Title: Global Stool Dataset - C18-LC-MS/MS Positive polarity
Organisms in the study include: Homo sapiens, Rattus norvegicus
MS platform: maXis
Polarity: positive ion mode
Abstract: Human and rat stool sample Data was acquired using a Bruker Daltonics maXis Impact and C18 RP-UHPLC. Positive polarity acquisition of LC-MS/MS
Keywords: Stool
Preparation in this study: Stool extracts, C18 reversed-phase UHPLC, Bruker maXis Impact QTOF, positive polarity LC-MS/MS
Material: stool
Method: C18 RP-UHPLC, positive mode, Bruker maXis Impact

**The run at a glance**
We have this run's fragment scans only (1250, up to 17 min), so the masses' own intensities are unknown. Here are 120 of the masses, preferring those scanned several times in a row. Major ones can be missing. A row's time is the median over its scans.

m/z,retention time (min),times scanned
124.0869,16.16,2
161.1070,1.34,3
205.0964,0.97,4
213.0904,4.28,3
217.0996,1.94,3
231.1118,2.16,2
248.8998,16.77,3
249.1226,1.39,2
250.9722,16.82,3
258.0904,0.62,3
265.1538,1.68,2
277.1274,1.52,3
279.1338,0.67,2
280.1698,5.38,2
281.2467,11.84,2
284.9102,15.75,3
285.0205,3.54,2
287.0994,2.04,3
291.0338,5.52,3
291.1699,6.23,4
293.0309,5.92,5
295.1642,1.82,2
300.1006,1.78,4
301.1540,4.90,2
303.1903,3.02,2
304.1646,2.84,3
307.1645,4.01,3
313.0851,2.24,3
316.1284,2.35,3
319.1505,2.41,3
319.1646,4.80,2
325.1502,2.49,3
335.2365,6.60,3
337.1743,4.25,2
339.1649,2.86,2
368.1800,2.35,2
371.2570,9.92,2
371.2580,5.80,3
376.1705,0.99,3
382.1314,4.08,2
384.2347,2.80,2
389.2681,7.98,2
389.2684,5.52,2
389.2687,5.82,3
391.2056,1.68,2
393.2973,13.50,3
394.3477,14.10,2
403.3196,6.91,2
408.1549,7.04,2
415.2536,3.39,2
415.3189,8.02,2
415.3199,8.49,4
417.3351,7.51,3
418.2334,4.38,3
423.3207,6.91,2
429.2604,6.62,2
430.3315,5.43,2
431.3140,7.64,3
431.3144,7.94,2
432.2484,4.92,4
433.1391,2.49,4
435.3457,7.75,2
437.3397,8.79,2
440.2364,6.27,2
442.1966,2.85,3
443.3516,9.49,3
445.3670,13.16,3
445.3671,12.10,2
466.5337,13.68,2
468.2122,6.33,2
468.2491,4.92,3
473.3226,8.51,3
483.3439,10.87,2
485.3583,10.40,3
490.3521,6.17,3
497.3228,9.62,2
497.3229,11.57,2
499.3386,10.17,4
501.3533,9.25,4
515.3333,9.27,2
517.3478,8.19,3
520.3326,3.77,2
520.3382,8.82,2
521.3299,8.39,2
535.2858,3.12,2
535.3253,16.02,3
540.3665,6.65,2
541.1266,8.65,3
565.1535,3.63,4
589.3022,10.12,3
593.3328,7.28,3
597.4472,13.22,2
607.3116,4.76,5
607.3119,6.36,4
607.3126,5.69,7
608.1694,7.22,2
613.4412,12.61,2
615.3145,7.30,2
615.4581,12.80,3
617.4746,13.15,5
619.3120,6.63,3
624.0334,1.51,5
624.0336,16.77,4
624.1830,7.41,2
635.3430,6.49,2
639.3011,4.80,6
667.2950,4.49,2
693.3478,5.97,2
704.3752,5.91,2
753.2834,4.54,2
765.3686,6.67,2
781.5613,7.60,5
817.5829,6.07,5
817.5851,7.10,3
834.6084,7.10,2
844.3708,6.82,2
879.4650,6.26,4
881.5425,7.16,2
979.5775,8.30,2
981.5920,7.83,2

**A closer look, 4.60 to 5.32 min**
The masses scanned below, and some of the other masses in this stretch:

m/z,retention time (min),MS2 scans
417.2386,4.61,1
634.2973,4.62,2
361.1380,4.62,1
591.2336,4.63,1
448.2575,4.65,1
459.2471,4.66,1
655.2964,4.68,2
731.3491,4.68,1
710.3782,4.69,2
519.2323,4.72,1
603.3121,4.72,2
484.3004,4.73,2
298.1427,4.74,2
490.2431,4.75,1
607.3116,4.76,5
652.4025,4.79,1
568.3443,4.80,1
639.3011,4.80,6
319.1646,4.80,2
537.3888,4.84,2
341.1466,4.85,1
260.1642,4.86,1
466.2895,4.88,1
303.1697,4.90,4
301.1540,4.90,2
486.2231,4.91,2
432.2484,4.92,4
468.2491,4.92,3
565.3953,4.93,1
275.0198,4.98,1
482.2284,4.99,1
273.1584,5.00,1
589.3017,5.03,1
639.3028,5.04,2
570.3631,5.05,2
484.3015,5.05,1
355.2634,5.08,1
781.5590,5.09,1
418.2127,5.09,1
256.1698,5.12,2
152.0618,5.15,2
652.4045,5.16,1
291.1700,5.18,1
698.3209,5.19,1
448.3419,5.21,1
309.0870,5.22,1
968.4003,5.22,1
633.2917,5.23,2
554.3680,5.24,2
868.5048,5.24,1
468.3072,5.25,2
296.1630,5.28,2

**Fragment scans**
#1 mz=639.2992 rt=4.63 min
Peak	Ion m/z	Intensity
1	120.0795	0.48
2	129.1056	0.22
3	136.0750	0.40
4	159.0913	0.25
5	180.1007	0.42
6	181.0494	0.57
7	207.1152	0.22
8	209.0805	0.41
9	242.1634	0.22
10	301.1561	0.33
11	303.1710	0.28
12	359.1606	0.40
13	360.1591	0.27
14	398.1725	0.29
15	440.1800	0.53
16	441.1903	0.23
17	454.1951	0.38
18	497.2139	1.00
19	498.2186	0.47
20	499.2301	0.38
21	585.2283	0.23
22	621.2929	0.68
Ion formula probably C33H43N4O9+. This scan alone may not settle the call. (p = 0.75).
Peak formulas, by exact mass:
- 621.2929 C33H41N4O8+
- 499.2301 C28H35O8+
- 497.2139 C28H33O8+
- 454.1951 C24H28N3O6+
- 441.1903 C25H29O7+
- 440.1800 C23H26N3O6+
- 360.1591 C23H22NO3+
- 303.1710 C17H23N2O3+
- 242.1634 C15H20N3+
- 207.1152 C16H15+
- 180.1007 C10H14NO2+
- 159.0913 C10H11N2+
- 136.0750 C8H10NO+
- 120.0795 C8H10N+

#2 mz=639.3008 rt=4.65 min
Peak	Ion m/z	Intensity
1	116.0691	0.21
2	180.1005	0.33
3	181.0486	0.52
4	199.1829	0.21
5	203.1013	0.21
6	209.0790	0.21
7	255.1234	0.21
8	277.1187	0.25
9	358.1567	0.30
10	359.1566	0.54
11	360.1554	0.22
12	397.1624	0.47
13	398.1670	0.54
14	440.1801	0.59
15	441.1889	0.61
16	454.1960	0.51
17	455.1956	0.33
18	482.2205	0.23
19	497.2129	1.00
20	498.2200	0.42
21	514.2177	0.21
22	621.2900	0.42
Ion formula probably C33H43N4O9+. (p = 0.77).
Peak formulas, by exact mass:
- 621.2900 C33H41N4O8+
- 498.2200 C26H32N3O7+
- 497.2129 C28H33O8+
- 482.2205 C30H30N2O4+•
- 455.1956 C25H29NO7+•
- 454.1960 C24H28N3O6+
- 441.1889 C25H29O7+
- 440.1801 C23H26N3O6+
- 397.1624 C23H25O6+
- 360.1554 C18H22N3O5+
- 358.1567 C24H22O3+•
- 277.1187 C14H17N2O4+
- 203.1013 C8H15N2O4+
- 181.0486 C9H9O4+
- 180.1005 C10H14NO2+

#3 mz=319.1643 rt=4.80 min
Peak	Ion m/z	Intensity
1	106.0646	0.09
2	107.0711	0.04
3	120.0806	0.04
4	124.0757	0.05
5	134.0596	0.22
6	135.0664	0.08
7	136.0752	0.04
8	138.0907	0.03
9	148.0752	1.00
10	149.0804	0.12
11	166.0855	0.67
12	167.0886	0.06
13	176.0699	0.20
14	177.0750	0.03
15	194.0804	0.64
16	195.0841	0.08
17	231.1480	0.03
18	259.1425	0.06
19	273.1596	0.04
The ion is C17H23N2O4+. (p = 0.99).
Peak formulas, by exact mass:
- 273.1596 C16H21N2O2+
- 259.1425 C15H19N2O2+
- 194.0804 C10H12NO3+
- 176.0699 C10H10NO2+
- 166.0855 C9H12NO2+
- 148.0752 C9H10NO+
- 136.0752 C8H10NO+
- 134.0596 C8H8NO+
- 124.0757 C7H10NO+
- 106.0646 C7H8N+

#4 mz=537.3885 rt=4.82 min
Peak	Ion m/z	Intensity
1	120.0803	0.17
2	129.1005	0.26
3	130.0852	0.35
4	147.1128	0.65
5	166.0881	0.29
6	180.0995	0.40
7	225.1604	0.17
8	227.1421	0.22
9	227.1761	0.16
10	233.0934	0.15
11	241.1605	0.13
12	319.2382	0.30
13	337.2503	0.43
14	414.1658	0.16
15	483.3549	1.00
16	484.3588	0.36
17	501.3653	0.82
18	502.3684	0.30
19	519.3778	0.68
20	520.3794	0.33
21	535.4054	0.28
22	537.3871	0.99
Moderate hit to Lys-CA, CC(CCC(=O)NC(CCCCN)C(=O)O)C1CCC2C3C(O)CC4CC(O)CCC4(C)C3CC(O)C12C; C30H52N2O6 as [M+H]+. The formula is firmer than the structure.
Peak formulas, by exact mass:
- 537.3871 C30H53N2O6+ precursor
- 519.3778 C30H51N2O5+
- 501.3653 C30H49N2O4+
- 483.3549 C30H47N2O3+
- 319.2382 C19H31N2O2+
- 227.1761 C12H23N2O2+
- 227.1421 C16H19O+
- 225.1604 C12H21N2O2+
- 147.1128 C6H15N2O2+
- 130.0852 C6H12NO2+

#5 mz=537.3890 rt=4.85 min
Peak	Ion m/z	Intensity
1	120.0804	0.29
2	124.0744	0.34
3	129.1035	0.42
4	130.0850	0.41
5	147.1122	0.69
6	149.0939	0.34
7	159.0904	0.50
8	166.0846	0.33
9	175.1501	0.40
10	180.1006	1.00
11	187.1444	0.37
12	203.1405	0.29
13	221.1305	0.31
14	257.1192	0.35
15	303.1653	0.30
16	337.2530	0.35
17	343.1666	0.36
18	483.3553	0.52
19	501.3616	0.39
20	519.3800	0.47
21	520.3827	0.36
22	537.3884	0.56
Ion formula probably C30H53N2O6+. (p = 0.81). Likely class: Steroids and steroid derivatives.
Possible structures for C30H52N2O6 [M+H]+ (probability):
- CC(CCC(=O)NCCCCC(N)C(=O)O)C1CCC2C3C(O)C(O)C4CC(O)CCC4(C)C3CCC12C (in silico): 0.09
- Lys-CA, CC(CCC(=O)NC(CCCCN)C(=O)O)C1CCC2C3C(O)CC4CC(O)CCC4(C)C3CC(O)C12C: 0.06
- something else: 0.85
Peak formulas, by exact mass:
- 537.3884 C30H53N2O6+ precursor
- 520.3827 C30H52N2O5+•
- 519.3800 C30H51N2O5+
- 483.3553 C30H47N2O3+
- 257.1192 C19H15N+•
- 221.1305 C17H17+
- 187.1444 C9H19N2O2+
- 180.1006 C10H14NO2+
- 166.0846 C9H12NO2+
- 159.0904 C10H11N2+
- 147.1122 C6H15N2O2+
- 130.0850 C6H12NO2+
- 124.0744 C7H10NO+
- 120.0804 C8H10N+

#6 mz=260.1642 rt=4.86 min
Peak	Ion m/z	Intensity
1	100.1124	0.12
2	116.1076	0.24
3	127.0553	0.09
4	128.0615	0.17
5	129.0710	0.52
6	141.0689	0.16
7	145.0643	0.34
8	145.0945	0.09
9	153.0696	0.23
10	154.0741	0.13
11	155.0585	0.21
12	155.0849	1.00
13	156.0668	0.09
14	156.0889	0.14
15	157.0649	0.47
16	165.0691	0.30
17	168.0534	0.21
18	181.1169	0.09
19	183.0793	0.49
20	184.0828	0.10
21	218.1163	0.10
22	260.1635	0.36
C16H22NO2+; most likely C16H21NO2 as [M+H]+. No structure assigned. (p = 0.97).
Peak formulas, by exact mass:
- 260.1635 C16H22NO2+ precursor
- 218.1163 C13H16NO2+
- 183.0793 C13H11O+
- 165.0691 C13H9+
- 157.0649 C11H9O+
- 155.0849 C12H11+
- 145.0643 C10H9O+
- 141.0689 C11H9+
- 128.0615 C10H8+•
- 116.1076 C6H14NO+
- 100.1124 C6H14N+

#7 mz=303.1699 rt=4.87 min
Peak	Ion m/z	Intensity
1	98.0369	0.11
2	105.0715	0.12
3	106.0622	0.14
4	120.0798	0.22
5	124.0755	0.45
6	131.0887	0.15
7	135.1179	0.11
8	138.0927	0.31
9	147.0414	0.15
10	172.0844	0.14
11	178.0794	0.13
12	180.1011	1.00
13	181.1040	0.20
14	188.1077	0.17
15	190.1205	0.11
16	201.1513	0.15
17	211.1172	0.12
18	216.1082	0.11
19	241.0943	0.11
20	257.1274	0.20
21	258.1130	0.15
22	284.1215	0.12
C17H23N2O3+; most likely C17H22N2O3 as [M+H]+. No structure assigned. (p = 0.84).
Peak formulas, by exact mass:
- 258.1130 C15H16NO3+
- 257.1274 C15H17N2O2+
- 201.1513 C14H19N+•
- 188.1077 C12H14NO+
- 180.1011 C10H14NO2+
- 124.0755 C7H10NO+
- 120.0798 C8H10N+

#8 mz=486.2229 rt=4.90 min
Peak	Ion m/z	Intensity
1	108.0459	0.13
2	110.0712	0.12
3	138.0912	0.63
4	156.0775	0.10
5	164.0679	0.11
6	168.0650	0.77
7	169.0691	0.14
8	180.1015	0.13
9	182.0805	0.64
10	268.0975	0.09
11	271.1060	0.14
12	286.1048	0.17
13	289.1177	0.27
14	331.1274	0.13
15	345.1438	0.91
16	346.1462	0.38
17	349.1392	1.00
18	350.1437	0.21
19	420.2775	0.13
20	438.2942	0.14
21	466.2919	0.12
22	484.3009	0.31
Candidate ion formulas, none certain: C23H37NO8P+ 0.08.

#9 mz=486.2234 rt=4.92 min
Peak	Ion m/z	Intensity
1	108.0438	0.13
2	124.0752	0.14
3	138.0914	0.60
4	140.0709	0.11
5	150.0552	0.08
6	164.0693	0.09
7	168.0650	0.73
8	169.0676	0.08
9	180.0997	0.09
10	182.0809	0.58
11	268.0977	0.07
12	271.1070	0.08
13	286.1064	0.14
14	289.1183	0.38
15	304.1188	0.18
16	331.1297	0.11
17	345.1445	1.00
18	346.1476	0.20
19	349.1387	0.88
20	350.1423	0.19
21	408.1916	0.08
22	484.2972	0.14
Candidate ion formulas, none certain: C23H37NO8P+ 0.26. Low-mass fragments fit 140.0709 C7H10NO2+, 138.0914 C8H12NO+.

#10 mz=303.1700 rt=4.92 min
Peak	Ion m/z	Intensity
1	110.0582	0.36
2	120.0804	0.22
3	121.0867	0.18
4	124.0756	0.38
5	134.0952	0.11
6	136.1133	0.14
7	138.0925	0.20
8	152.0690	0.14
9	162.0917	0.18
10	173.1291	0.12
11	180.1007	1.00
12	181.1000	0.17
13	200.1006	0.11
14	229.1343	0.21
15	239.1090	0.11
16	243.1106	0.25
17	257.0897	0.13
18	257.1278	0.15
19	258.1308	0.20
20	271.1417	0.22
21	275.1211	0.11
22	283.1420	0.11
Ion formula probably C17H23N2O3+. (p = 0.53).
Peak formulas, by exact mass:
- 271.1417 C16H19N2O2+
- 257.1278 C15H17N2O2+
- 243.1106 C14H15N2O2+
- 229.1343 C14H17N2O+
- 181.1000 C14H13+
- 180.1007 C10H14NO2+
- 173.1291 C8H17N2O2+
- 162.0917 C10H12NO+
- 152.0690 C8H10NO2+
- 134.0952 C9H12N+
- 124.0756 C7H10NO+
- 121.0867 C5H13O3+
- 120.0804 C8H10N+

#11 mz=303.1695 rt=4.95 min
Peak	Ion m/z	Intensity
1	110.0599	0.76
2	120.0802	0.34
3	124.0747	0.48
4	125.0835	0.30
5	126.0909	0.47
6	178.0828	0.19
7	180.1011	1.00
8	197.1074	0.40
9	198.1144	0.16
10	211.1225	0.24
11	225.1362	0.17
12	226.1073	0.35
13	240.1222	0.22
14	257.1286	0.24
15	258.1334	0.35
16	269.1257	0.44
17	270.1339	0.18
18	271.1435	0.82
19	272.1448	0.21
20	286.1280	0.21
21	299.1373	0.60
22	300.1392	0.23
Ion formula probably C17H23N2O3+. (p = 0.53).
Peak formulas, by exact mass:
- 271.1435 C16H19N2O2+
- 270.1339 C16H18N2O2+•
- 269.1257 C16H17N2O2+
- 257.1286 C15H17N2O2+
- 225.1362 C12H19NO3+•
- 211.1225 C14H15N2+
- 198.1144 C13H14N2+•
- 197.1074 C13H13N2+
- 180.1011 C10H14NO2+
- 126.0909 C7H12NO+
- 124.0747 C7H10NO+
- 120.0802 C8H10N+
- 110.0599 C6H8NO+

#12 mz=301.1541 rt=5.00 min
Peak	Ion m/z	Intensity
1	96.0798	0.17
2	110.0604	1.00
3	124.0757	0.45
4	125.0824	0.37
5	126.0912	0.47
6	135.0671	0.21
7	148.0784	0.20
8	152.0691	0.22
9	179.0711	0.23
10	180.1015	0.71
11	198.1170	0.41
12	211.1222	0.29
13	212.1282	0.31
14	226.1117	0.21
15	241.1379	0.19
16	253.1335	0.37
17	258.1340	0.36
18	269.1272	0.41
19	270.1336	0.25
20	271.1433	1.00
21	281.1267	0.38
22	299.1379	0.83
Ion formula probably C17H21N2O3+. (p = 0.55).
Peak formulas, by exact mass:
- 271.1433 C16H19N2O2+
- 270.1336 C16H18N2O2+•
- 269.1272 C16H17N2O2+
- 258.1340 C15H18N2O2+•
- 253.1335 C16H17N2O+
- 212.1282 C11H18NO3+
- 211.1222 C14H15N2+
- 180.1015 C10H14NO2+
- 152.0691 C8H10NO2+
- 135.0671 C8H9NO+•
- 126.0912 C7H12NO+
- 124.0757 C7H10NO+
- 110.0604 C6H8NO+
- 96.0798 C6H10N+

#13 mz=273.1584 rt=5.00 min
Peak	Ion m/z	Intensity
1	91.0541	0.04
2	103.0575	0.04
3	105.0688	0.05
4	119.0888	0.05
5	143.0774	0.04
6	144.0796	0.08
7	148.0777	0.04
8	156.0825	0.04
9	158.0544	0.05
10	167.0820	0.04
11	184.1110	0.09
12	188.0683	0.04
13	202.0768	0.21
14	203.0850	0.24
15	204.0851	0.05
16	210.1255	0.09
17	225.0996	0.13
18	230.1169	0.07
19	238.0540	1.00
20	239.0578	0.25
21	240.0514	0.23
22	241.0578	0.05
Ion formula probably C16H21N2O2+. This scan alone may not settle the call. Much of the strong signal is not assigned to this ion.

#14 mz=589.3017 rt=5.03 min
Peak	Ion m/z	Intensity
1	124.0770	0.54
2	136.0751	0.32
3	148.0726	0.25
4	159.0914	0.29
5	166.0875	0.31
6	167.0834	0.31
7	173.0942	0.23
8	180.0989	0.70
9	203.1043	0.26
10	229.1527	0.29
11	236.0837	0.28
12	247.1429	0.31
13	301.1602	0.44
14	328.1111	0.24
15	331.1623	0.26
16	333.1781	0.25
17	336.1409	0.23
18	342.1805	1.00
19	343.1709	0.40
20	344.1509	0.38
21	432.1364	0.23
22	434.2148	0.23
The ion is C33H41N4O6+. This ion alone may not settle the call. (p = 0.91).
Peak formulas, by exact mass:
- 434.2148 C21H30N4O6+•
- 344.1509 C22H20N2O2+•
- 343.1709 C15H25N3O6+•
- 342.1805 C19H24N3O3+
- 301.1602 C13H23N3O5+•
- 247.1429 C14H19N2O2+
- 236.0837 C16H12O2+•
- 229.1527 C11H21N2O3+
- 203.1043 C11H13N3O+•
- 173.0942 C10H11N3+•
- 159.0914 C10H11N2+
- 136.0751 C8H10NO+

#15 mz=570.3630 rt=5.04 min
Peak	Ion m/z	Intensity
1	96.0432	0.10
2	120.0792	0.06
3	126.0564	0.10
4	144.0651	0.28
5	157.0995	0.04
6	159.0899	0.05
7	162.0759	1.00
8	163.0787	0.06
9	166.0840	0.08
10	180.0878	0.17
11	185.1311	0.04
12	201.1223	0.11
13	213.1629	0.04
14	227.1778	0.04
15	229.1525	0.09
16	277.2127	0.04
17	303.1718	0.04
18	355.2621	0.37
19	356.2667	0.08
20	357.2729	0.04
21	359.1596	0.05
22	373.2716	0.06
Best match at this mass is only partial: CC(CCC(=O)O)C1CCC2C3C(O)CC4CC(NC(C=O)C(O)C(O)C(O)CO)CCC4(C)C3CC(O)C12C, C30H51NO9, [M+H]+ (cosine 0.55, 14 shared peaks). Low-mass fragments fit 144.0651 C6H10NO3+.

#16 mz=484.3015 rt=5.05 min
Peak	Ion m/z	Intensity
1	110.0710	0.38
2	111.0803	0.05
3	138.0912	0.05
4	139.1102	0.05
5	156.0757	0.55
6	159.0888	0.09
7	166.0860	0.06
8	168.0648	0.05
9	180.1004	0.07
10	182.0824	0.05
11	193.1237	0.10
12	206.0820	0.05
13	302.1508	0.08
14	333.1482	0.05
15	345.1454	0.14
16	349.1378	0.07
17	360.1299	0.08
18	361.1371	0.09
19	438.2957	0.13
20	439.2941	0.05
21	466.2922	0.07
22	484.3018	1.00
Candidate ion formulas, none certain: C24H42N3O7+ 0.45. Mass differences fit H2O to 466.2922, CH2O2 to 438.2957. Low-mass fragments fit 156.0757 C6H10N3O2+.

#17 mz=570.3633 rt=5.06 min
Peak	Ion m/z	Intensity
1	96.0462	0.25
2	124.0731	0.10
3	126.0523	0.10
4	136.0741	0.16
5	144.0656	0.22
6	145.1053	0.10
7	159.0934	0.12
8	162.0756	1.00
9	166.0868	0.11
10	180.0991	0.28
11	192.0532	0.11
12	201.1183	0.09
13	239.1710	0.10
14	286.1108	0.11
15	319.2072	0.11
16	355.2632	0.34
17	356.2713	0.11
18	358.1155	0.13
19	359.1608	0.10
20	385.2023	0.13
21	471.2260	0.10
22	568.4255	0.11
Low-mass fragments fit 166.0868 C9H12NO2+, 144.0656 C6H10NO3+.

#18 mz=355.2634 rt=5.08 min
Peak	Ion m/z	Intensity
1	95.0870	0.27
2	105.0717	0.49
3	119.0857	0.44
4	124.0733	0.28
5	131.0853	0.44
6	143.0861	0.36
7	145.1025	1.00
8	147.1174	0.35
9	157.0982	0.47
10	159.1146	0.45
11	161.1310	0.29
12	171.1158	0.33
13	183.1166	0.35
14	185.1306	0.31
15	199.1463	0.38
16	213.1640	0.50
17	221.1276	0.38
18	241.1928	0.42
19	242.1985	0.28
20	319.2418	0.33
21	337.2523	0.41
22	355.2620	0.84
The ion is C24H35O2+.

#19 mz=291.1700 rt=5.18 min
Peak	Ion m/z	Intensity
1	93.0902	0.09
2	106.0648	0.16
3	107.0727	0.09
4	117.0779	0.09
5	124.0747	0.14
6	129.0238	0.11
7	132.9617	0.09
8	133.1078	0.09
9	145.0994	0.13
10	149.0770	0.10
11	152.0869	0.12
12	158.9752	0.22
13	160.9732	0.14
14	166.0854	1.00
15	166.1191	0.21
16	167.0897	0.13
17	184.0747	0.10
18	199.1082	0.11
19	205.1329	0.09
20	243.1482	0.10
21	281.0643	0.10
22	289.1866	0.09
C16H23N2O3+; most likely C16H22N2O3 as [M+H]+. No structure assigned. (p = 0.84).
Peak formulas, by exact mass:
- 243.1482 C15H19N2O+
- 205.1329 C12H17N2O+
- 199.1082 C9H15N2O3+
- 166.0854 C9H12NO2+
- 124.0747 C7H10NO+
- 106.0648 C7H8N+

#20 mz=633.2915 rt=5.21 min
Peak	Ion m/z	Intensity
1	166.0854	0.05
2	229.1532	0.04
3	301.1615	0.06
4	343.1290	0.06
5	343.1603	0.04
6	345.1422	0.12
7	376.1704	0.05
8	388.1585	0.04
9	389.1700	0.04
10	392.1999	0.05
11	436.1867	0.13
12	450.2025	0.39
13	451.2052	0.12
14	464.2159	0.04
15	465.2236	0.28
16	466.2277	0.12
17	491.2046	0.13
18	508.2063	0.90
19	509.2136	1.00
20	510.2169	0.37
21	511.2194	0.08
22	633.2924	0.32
Ion formula probably C34H41N4O8+. (p = 0.59).
Peak formulas, by exact mass:
- 633.2924 C34H41N4O8+ precursor
- 509.2136 C29H33O8+
- 508.2063 C27H30N3O7+
- 491.2046 C29H31O7+
- 464.2159 C26H30N3O5+
- 389.1700 C20H25N2O6+
- 345.1422 C18H21N2O5+
- 343.1603 C14H23N4O6+
- 343.1290 C18H19N2O5+
- 229.1532 C11H21N2O3+
- 166.0854 C9H12NO2+

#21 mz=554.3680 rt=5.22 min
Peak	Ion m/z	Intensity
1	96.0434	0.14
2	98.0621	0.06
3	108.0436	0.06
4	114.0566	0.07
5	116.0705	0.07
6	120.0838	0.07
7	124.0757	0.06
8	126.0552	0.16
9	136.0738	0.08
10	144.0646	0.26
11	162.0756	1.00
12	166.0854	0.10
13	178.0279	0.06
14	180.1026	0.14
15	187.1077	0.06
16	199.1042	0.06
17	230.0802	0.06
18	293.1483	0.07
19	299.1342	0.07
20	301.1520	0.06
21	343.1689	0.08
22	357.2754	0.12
Ion formula probably C30H52NO8+. (p = 0.53).
Peak formulas, by exact mass:
- 357.2754 C24H37O2+
- 230.0802 C13H12NO3+
- 180.1026 C10H14NO2+
- 166.0854 C9H12NO2+
- 162.0756 C6H12NO4+
- 144.0646 C6H10NO3+
- 126.0552 C6H8NO2+
- 124.0757 C7H10NO+
- 116.0705 C5H10NO2+
- 108.0436 C6H6NO+
- 96.0434 C5H6NO+

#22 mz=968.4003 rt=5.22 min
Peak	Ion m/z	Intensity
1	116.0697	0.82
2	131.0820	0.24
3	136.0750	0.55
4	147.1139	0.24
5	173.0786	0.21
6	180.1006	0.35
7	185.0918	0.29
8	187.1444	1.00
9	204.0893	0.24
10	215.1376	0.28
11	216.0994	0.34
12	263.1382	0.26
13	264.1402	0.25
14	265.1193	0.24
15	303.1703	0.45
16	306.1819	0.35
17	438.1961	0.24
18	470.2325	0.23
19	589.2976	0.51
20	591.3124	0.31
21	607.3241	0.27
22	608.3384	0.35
Low-mass fragments fit 116.0697 C5H10NO2+.

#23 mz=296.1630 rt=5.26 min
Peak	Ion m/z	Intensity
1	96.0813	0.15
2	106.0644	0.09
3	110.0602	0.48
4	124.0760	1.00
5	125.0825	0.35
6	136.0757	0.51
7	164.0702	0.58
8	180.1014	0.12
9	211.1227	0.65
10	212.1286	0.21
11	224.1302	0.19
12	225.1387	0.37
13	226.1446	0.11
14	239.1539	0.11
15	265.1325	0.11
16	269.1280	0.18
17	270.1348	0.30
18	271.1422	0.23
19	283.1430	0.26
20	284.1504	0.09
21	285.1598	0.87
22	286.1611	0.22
Low-mass fragments fit 124.0760 C7H10NO+, 110.0602 C6H8NO+, 106.0644 C7H8N+, 96.0813 C6H10N+.

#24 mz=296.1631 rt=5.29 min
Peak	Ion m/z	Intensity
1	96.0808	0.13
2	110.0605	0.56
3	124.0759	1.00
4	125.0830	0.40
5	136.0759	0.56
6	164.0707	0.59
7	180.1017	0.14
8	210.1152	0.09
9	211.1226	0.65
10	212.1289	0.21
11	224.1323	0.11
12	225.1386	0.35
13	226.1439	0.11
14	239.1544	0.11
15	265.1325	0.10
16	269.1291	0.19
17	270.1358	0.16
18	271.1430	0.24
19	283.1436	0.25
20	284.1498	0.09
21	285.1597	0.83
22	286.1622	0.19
Low-mass fragments fit 136.0759 C8H10NO+, 124.0759 C7H10NO+, 110.0605 C6H8NO+, 96.0808 C6H10N+. Often a marker: 136.0759 (tyrosine immonium); isomers are possible.

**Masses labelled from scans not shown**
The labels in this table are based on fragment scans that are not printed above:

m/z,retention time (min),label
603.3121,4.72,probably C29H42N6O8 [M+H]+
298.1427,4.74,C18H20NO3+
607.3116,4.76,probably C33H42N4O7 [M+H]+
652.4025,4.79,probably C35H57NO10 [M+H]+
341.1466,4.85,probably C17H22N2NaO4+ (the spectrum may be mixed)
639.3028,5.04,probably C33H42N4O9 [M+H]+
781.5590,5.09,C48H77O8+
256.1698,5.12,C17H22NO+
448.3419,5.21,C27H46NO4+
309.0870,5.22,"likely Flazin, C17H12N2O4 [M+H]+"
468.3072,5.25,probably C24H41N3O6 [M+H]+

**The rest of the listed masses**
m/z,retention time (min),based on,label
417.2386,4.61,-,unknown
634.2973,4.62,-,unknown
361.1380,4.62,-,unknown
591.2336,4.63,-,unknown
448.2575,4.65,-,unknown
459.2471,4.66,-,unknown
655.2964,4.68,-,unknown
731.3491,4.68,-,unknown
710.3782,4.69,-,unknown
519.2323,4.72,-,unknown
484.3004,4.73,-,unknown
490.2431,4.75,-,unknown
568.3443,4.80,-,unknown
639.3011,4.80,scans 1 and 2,tentatively C33H43N4O9+
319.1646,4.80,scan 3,C17H23N2O4+
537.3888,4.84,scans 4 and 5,"tentatively Lys-CA or an isomer, C30H52N2O6 [M+H]+"
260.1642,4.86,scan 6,probably C16H21NO2 [M+H]+
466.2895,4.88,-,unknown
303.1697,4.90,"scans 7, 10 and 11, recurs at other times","probably C17H22N2O3 [M+H]+ (perhaps background, or a peak's tail)"
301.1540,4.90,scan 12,tentatively C17H21N2O3+
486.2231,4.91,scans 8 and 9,unknown
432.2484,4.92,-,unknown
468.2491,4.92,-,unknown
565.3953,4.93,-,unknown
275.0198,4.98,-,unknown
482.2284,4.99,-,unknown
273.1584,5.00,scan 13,tentatively C16H21N2O2+ (the spectrum may be mixed)
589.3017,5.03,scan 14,probably C33H41N4O6+
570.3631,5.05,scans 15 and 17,unknown
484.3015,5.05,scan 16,unknown
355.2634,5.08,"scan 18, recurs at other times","probably C24H35O2+ (perhaps background, or a peak's tail)"
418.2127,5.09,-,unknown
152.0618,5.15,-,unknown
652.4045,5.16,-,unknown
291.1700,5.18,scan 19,probably C16H22N2O3 [M+H]+
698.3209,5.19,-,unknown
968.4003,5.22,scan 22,unknown
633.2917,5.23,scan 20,tentatively C34H41N4O8+
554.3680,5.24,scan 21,tentatively C30H52NO8+
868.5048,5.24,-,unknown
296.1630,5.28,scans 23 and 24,unknown